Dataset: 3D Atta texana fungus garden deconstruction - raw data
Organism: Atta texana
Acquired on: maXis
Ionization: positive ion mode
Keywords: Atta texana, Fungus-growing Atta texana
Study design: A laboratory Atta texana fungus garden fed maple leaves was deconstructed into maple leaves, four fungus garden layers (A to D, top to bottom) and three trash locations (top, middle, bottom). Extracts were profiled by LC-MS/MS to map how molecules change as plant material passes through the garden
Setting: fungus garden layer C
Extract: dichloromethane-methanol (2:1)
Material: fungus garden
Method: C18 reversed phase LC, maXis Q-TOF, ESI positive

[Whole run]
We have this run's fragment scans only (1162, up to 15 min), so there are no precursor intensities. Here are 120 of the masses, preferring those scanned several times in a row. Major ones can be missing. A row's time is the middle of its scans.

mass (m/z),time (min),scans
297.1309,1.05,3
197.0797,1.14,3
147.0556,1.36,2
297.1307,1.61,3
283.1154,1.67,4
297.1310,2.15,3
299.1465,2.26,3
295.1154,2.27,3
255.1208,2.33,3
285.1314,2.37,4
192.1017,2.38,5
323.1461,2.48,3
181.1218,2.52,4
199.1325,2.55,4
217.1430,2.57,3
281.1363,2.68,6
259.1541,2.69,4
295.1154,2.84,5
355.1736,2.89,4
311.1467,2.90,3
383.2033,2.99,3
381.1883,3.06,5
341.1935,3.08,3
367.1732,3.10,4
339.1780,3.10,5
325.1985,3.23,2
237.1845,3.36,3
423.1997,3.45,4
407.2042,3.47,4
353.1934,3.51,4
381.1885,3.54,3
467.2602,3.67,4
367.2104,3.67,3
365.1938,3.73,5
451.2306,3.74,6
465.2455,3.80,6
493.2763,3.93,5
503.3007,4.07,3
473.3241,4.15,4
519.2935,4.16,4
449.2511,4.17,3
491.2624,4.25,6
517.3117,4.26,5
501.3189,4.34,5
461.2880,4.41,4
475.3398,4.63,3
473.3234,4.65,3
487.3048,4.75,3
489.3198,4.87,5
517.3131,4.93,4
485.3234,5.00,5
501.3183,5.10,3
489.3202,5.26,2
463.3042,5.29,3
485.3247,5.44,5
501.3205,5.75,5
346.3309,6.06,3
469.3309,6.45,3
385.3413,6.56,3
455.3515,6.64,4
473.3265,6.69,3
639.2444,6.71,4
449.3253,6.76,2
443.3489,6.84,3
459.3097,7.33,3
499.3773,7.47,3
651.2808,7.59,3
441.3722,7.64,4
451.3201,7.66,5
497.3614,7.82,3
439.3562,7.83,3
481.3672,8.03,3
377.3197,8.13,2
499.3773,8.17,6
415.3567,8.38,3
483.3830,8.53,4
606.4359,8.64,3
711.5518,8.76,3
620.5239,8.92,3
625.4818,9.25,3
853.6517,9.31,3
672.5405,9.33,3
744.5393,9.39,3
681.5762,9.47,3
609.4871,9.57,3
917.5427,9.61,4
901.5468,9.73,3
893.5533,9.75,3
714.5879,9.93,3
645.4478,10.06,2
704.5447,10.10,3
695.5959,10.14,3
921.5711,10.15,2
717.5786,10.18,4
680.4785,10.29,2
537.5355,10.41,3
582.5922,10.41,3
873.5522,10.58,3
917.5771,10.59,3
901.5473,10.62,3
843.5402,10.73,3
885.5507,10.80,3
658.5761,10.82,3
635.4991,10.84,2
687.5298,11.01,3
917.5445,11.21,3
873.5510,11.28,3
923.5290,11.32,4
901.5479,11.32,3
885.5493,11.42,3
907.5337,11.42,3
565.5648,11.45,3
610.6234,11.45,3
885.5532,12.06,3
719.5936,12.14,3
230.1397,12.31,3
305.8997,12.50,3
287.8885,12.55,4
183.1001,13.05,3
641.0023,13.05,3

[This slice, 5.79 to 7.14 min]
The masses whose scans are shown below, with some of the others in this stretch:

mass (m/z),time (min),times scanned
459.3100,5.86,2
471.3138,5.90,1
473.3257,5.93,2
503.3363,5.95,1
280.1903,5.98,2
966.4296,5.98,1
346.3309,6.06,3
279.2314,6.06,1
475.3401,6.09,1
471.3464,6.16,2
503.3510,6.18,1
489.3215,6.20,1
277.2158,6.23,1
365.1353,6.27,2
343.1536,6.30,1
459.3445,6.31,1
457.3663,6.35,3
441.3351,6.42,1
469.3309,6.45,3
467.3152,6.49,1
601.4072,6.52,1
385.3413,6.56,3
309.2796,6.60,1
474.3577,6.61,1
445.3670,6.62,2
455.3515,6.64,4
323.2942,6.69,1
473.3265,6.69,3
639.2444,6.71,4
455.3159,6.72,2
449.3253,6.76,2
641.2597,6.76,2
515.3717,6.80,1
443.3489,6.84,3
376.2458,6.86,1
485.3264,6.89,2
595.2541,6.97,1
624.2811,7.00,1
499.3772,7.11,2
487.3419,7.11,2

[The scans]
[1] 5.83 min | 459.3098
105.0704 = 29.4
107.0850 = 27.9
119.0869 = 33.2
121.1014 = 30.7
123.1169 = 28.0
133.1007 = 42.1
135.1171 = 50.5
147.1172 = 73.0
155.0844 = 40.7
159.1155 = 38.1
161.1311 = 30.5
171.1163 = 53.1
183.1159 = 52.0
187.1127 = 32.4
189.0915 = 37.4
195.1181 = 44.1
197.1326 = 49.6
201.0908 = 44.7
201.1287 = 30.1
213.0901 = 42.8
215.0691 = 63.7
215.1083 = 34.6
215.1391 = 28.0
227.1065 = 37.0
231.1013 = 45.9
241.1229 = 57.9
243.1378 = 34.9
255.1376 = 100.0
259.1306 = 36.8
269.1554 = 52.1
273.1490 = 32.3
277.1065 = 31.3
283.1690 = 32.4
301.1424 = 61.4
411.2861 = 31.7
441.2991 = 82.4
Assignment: Ion formula C28H43O5+; adduct and structure open.
Peak assignments: 441.2991 C28H41O4+ (loss of H2O); 301.1424 C18H21O4+; 283.1690 C19H23O2+; 277.1065 C15H17O5+; 273.1490 C17H21O3+; 255.1376 C17H19O2+; 243.1378 C16H19O2+; 241.1229 C16H17O2+; 231.1013 C14H15O3+; 227.1065 C15H15O2+; 215.0691 C13H11O3+; 213.0901 C14H13O2+; 201.0908 C13H13O2+; 197.1326 C15H17+; 189.0915 C12H13O2+; 183.1159 C14H15+; 171.1163 C13H15+; 147.1172 C11H15+; 135.1171 C10H15+; 123.1169 C9H15+; 107.0850 C8H11+; 105.0704 C8H9+

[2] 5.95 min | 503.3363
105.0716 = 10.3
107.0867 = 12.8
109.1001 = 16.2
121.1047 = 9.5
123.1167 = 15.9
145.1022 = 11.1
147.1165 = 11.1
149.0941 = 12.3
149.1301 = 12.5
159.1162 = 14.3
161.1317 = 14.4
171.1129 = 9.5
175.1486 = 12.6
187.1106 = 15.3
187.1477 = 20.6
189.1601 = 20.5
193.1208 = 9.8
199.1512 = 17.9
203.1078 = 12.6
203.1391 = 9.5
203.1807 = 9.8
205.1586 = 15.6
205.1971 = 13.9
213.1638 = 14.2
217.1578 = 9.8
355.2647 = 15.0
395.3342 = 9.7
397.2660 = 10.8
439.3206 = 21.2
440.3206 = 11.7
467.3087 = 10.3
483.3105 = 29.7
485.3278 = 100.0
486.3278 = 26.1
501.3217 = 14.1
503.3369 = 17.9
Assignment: Ion formula C30H47O6+; adduct and structure open.
Peak assignments: 503.3369 C30H47O6+ precursor; 485.3278 C30H45O5+ (loss of H2O); 439.3206 C29H43O3+ (loss of CH2O2 + H2O); 355.2647 C24H35O2+; 217.1578 C15H21O+; 213.1638 C16H21+; 205.1586 C14H21O+; 187.1477 C14H19+; 187.1106 C13H15O+; 175.1486 C13H19+; 161.1317 C12H17+; 159.1162 C12H15+; 147.1165 C11H15+; 123.1167 C9H15+

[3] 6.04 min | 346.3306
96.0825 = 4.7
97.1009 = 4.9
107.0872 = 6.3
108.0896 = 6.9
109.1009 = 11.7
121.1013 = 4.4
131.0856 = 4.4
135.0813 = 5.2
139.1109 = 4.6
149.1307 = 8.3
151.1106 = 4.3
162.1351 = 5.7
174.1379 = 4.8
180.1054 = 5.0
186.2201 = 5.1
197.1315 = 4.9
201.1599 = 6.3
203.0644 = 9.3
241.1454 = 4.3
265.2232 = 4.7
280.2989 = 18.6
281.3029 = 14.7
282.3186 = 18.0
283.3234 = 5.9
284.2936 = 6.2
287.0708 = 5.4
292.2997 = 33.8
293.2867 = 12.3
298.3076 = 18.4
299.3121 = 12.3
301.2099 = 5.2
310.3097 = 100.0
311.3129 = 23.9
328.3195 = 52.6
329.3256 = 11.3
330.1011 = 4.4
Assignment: Likely formula C20H43NO3 ([M+H]+, ion C20H44NO3+).
Peak assignments: 328.3195 C20H42NO2+ (loss of H2O); 310.3097 C20H40NO+ (loss of 2 H2O); 292.2997 C20H38N+ (loss of 3 H2O); 284.2936 C18H38NO+ (loss of C2H6O2); 280.2989 C19H38N+; 151.1106 C10H15O+; 139.1109 C9H15O+; 109.1009 C8H13+; 97.1009 C7H13+

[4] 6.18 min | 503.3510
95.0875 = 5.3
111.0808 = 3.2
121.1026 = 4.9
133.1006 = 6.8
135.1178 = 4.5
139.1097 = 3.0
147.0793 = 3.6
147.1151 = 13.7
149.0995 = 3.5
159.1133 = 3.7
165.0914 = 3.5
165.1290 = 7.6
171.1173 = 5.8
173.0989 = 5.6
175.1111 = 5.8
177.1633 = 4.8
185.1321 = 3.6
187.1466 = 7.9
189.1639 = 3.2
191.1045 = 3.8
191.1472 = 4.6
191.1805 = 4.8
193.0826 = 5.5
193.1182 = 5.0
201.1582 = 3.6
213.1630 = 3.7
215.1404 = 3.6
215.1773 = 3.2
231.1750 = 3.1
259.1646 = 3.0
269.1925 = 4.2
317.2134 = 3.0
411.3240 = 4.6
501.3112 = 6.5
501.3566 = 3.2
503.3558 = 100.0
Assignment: Low-mass fragments fit 171.1173 C13H15+, 165.0914 C10H13O2+, 111.0808 C7H11O+.

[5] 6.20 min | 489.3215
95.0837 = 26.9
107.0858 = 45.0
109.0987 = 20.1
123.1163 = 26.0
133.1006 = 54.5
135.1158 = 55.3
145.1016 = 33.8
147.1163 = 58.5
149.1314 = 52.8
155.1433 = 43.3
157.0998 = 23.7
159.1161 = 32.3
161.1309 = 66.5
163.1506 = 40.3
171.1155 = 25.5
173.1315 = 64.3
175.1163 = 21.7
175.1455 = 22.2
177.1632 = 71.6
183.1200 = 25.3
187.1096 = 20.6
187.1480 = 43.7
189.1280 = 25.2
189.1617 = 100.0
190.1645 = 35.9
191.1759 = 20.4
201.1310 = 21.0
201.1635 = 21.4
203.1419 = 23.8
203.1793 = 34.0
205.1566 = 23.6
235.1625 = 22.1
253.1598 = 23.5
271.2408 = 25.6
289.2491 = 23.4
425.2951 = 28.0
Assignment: Ion formula C29H45O6+; adduct and structure open. This scan alone may not settle the call.
Peak assignments: 271.2408 C20H31+; 253.1598 C18H21O+; 203.1793 C15H23+; 203.1419 C14H19O+; 201.1635 C15H21+; 189.1280 C13H17O+; 187.1480 C14H19+; 177.1632 C13H21+; 173.1315 C13H17+; 159.1161 C12H15+; 155.1433 C10H19O+; 149.1314 C11H17+; 147.1163 C11H15+; 135.1158 C10H15+; 123.1163 C9H15+; 107.0858 C8H11+

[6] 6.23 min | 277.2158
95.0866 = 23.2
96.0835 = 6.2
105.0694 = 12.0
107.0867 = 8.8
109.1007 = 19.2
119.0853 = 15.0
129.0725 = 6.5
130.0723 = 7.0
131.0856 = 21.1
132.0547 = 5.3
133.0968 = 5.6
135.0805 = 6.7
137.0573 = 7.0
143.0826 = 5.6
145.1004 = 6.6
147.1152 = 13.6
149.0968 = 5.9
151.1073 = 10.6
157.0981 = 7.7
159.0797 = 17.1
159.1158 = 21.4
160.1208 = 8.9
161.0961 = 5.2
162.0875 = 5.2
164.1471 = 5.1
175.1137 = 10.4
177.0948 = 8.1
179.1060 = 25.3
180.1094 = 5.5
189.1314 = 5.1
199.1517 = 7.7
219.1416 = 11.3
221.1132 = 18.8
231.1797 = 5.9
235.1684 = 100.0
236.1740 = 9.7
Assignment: Ion formula C18H29O2+; adduct and structure open.
Peak assignments: 235.1684 C15H23O2+ (loss of C3H6); 179.1060 C11H15O2+ (loss of C7H14); 161.0961 C11H13O+; 159.1158 C12H15+; 149.0968 C10H13O+; 135.0805 C9H11O+; 131.0856 C10H11+; 119.0853 C9H11+; 109.1007 C8H13+; 105.0694 C8H9+
Chance of each structure for C18H28O2 [M+H]+: Bolandiol, CC12CCC3C4CCC(O)C=C4CCC3C1CCC2O 0.24; 19-Nor-5-androstenediol, CC12CCC3C4CCC(O)CC4=CCC3C1CCC2O 0.08; CC12CCC3C(CCC4CC(=O)CC43C)C1CCC2O 0.05; something else 0.63

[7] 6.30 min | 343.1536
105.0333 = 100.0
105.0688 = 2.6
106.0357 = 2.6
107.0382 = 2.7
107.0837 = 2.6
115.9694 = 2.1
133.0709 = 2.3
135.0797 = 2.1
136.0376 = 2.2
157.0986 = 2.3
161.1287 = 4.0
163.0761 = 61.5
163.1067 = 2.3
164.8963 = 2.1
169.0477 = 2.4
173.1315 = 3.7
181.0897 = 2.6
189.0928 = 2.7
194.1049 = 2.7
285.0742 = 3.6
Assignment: Tentatively Di(propylene glycol) dibenzoate, CC(COCC(C)OC(=O)c1ccccc1)OC(=O)c1ccccc1 (C20H22O5, [M+H]+). Class: Benzene and substituted derivatives.
Peak assignments: 163.0761 C10H11O2+; 105.0333 C7H5O+
Chance of each structure for C20H22O5 [M+H]+: Di(propylene glycol) dibenzoate, CC(COCC(C)OC(=O)c1ccccc1)OC(=O)c1ccccc1 0.59; 2-(2-benzoyloxypropoxy)propyl benzoate, CC(COC(=O)c1ccccc1)OCC(C)OC(=O)c1ccccc1 0.15; 3-(3-benzoyloxypropoxy)propyl benzoate, O=C(OCCCOCCCOC(=O)c1ccccc1)c1ccccc1 0.11; 2-(1-benzoyloxypropan-2-yloxy)propyl benzoate, CC(COC(=O)c1ccccc1)OC(C)COC(=O)c1ccccc1 0.06; something else 0.09

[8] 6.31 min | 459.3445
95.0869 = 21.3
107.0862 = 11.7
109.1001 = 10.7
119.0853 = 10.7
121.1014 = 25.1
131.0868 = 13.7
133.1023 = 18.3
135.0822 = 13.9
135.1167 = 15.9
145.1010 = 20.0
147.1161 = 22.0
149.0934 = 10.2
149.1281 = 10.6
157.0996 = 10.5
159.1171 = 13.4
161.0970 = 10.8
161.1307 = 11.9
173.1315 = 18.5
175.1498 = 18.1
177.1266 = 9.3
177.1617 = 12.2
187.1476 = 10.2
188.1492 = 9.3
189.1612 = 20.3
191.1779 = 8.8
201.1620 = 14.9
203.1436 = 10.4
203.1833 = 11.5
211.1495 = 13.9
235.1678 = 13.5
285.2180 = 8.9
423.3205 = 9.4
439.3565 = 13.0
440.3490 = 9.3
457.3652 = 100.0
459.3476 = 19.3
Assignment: Ion formula probably C29H47O4+.

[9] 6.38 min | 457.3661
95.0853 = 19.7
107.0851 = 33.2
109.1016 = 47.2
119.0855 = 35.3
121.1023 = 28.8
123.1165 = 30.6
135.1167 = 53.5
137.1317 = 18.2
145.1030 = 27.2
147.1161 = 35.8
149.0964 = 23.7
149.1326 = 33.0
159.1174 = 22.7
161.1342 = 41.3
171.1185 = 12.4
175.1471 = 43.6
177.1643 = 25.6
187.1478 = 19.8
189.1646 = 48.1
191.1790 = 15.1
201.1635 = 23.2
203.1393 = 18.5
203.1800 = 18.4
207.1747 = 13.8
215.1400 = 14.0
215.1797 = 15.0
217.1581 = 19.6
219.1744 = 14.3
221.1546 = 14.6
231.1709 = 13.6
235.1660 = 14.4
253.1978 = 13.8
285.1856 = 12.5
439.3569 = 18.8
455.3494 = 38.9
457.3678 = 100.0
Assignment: Ion formula C30H49O3+; adduct and structure open. This scan alone may not settle the call.
Peak assignments: 457.3678 C30H49O3+ precursor; 439.3569 C30H47O2+ (loss of H2O); 285.1856 C19H25O2+; 219.1744 C15H23O+; 217.1581 C15H21O+; 215.1797 C16H23+; 207.1747 C14H23O+; 203.1800 C15H23+; 201.1635 C15H21+; 191.1790 C14H23+; 189.1646 C14H21+; 187.1478 C14H19+; 177.1643 C13H21+; 175.1471 C13H19+; 159.1174 C12H15+; 149.1326 C11H17+; 149.0964 C10H13O+; 147.1161 C11H15+; 137.1317 C10H17+; 135.1167 C10H15+; 123.1165 C9H15+; 119.0855 C9H11+; 109.1016 C8H13+; 107.0851 C8H11+; 95.0853 C7H11+
Chance of each structure for C30H48O3 [M+H]+: Betulinic Acid, C=C(C)C1CCC2(C(=O)O)CCC3(C)C(CCC4C5(C)CCC(O)C(C)(C)C5CCC43C)C12 0.05; ursolic acid lactone, CC1CCC23CCC4(C)C5(C)CCC6C(C)(C)C(O)CCC6(C)C5CCC4(OC2=O)C3C1C 0.03; 28-oxoallobetulin, CC1(C)CCC23CCC4(C)C(CCC5C6(C)CCC(O)C(C)(C)C6CCC54C)C2C1OC3=O 0.03; something else 0.89

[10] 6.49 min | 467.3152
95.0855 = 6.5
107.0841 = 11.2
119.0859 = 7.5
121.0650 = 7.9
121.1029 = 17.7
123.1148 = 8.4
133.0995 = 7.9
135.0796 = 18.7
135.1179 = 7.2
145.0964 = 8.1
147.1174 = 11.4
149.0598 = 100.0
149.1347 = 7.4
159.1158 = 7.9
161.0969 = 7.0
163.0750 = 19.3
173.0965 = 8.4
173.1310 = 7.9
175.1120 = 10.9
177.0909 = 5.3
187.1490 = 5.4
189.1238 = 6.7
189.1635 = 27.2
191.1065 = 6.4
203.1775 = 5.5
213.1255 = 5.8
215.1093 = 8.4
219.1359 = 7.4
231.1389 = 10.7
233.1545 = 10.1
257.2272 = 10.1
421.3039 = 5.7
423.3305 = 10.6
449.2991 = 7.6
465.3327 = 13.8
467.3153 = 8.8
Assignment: Ion formula C30H43O4+; adduct and structure open.
Peak assignments: 467.3153 C30H43O4+ precursor; 257.2272 C19H29+; 233.1545 C15H21O2+; 231.1389 C15H19O2+; 191.1065 C12H15O2+; 189.1635 C14H21+; 177.0909 C11H13O2+; 175.1120 C12H15O+; 173.0965 C12H13O+; 163.0750 C10H11O2+; 161.0969 C11H13O+; 159.1158 C12H15+; 149.0598 C9H9O2+; 147.1174 C11H15+; 135.0796 C9H11O+; 121.0650 C8H9O+; 119.0859 C9H11+; 95.0855 C7H11+

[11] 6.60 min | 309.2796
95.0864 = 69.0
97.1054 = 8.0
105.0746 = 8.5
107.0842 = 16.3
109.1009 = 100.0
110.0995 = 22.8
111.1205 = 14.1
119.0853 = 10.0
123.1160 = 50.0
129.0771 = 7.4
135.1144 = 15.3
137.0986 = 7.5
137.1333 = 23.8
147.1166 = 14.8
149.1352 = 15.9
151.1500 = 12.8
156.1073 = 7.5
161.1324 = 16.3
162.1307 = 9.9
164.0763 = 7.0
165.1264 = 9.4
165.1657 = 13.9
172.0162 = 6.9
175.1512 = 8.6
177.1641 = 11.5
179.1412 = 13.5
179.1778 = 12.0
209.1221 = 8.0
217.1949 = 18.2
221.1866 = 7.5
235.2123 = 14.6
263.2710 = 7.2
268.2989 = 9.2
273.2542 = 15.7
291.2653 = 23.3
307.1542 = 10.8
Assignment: Ion formula C20H37O2+; adduct and structure open.
Peak assignments: 177.1641 C13H21+; 165.1264 C11H17O+; 161.1324 C12H17+; 147.1166 C11H15+; 137.1333 C10H17+; 123.1160 C9H15+; 119.0853 C9H11+; 109.1009 C8H13+; 95.0864 C7H11+

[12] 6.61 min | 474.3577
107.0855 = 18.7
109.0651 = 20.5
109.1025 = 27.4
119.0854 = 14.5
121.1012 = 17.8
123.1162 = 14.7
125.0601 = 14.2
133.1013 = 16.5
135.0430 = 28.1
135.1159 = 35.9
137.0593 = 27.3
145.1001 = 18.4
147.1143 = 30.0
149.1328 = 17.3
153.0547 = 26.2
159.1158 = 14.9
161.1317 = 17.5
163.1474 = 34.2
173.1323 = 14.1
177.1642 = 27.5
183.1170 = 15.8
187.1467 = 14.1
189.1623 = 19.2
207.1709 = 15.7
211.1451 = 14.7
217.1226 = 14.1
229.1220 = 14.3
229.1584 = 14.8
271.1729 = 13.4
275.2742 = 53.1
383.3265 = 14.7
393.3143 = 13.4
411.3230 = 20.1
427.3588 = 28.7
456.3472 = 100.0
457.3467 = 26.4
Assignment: Ion formula C29H48NO4+; adduct and structure open.
Peak assignments: 456.3472 C29H46NO3+ (loss of H2O); 393.3143 C28H41O+; 275.2742 C20H35+; 229.1584 C16H21O+; 229.1220 C15H17O2+; 217.1226 C14H17O2+; 183.1170 C14H15+; 177.1642 C13H21+; 173.1323 C13H17+; 163.1474 C12H19+; 161.1317 C12H17+; 159.1158 C12H15+; 153.0547 C8H9O3+; 149.1328 C11H17+; 137.0593 C8H9O2+; 135.1159 C10H15+; 135.0430 C8H7O2+; 125.0601 C7H9O2+; 123.1162 C9H15+; 119.0854 C9H11+; 109.0651 C7H9O+; 107.0855 C8H11+

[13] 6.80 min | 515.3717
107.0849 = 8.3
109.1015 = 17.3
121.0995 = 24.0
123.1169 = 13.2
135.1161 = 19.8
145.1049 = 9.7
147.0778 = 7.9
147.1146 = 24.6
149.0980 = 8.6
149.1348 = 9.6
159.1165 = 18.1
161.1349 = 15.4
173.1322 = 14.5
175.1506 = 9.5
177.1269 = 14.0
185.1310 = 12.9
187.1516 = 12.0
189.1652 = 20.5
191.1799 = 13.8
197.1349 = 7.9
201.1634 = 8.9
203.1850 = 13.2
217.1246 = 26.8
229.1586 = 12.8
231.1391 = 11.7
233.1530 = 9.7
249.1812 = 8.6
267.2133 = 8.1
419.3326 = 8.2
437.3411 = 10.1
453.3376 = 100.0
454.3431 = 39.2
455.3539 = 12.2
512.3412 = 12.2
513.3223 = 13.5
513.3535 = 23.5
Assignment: Ion formula C32H51O5+; adduct and structure open.
Peak assignments: 455.3539 C30H47O3+ (loss of C2H4O2); 453.3376 C30H45O3+ (loss of C2H6O2); 437.3411 C30H45O2+ (loss of C2H6O3); 419.3326 C30H43O+; 233.1530 C15H21O2+; 229.1586 C16H21O+; 201.1634 C15H21+; 191.1799 C14H23+; 177.1269 C12H17O+; 173.1322 C13H17+; 159.1165 C12H15+; 135.1161 C10H15+; 123.1169 C9H15+; 109.1015 C8H13+; 107.0849 C8H11+

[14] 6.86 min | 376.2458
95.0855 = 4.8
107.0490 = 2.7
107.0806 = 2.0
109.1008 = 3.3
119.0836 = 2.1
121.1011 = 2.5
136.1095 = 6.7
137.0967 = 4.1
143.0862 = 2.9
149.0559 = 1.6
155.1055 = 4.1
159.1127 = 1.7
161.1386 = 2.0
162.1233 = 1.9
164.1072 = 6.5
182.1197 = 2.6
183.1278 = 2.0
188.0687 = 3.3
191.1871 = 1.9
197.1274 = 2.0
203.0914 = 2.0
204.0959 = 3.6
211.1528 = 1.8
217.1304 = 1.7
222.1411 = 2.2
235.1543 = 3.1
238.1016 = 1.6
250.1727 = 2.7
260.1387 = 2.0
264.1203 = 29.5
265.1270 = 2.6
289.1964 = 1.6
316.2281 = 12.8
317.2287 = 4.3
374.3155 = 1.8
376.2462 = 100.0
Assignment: Ion formula C20H35NNaO4+; adduct and structure open. This ion alone may not settle the call.
Peak assignments: 376.2462 C20H35NNaO4+ precursor; 316.2281 C20H30NO2+; 264.1203 C12H19NNaO4+; 188.0687 C9H11NNaO2+; 164.1072 C10H14NO+; 143.0862 C11H11+; 137.0967 C9H13O+; 136.1095 C7H15NNa+; 109.1008 C8H13+; 107.0490 C7H7O+; 95.0855 C7H11+

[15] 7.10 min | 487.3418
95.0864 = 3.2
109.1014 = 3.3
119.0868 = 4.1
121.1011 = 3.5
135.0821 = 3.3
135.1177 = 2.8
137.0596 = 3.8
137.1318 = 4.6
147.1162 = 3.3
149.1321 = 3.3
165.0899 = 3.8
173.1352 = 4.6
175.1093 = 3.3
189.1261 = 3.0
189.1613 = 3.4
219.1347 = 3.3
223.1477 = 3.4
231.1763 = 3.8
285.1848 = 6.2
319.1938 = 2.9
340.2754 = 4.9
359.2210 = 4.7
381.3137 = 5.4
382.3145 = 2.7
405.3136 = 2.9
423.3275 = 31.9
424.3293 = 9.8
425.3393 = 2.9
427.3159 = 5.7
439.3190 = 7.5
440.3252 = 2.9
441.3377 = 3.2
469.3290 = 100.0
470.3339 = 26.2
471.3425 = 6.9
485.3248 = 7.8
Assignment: Likely formula C30H46O5 ([M+H]+, ion C30H47O5+).
Peak assignments: 469.3290 C30H45O4+ (loss of H2O); 439.3190 C29H43O3+ (loss of CH4O2); 423.3275 C29H43O2+ (loss of CH2O2 + H2O); 381.3137 C27H41O+; 359.2210 C22H31O4+; 285.1848 C19H25O2+; 137.1318 C10H17+

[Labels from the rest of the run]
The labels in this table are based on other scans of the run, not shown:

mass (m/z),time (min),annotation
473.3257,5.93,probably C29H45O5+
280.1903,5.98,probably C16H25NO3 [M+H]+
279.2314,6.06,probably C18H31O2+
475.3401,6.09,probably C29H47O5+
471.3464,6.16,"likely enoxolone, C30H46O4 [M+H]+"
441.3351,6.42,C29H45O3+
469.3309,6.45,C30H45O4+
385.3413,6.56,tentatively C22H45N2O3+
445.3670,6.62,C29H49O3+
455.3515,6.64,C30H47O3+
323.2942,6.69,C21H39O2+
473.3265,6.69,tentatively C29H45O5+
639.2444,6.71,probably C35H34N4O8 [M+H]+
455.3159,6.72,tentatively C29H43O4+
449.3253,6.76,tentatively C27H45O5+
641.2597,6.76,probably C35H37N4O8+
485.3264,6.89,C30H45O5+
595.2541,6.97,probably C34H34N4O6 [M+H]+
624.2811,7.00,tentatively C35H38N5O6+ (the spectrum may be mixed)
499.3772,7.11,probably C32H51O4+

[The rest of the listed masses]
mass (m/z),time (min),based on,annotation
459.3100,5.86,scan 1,C28H43O5+
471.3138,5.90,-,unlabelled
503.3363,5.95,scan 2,C30H47O6+
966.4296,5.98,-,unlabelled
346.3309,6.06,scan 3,probably C20H43NO3 [M+H]+
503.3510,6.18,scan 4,unlabelled
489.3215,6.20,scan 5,probably C29H45O6+
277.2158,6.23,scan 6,C18H29O2+
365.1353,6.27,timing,"probably [M+Na]+ of the molecule that gives 343.1536 (tentatively Di(propylene glycol) dibenzoate), usually a lab contaminant"
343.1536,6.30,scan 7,"tentatively Di(propylene glycol) dibenzoate, C20H22O5 [M+H]+, usually a lab contaminant"
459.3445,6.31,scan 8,tentatively C29H47O4+
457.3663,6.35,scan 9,probably C30H49O3+
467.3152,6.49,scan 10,C30H43O4+
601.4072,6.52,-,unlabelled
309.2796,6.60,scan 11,C20H37O2+
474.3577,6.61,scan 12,C29H48NO4+
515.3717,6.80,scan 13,C32H51O5+
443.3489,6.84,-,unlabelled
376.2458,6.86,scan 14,probably C20H35NNaO4+
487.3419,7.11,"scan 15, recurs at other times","probably C30H46O5 [M+H]+ (perhaps background, or a peak's tail)"

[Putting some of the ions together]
- At 6.30 min, 2 masses probably come from one molecule, tentatively Di(propylene glycol) dibenzoate (C20H22O5), usually a lab contaminant: 343.1536 [M+H]+ and 365.1353 [M+Na]+.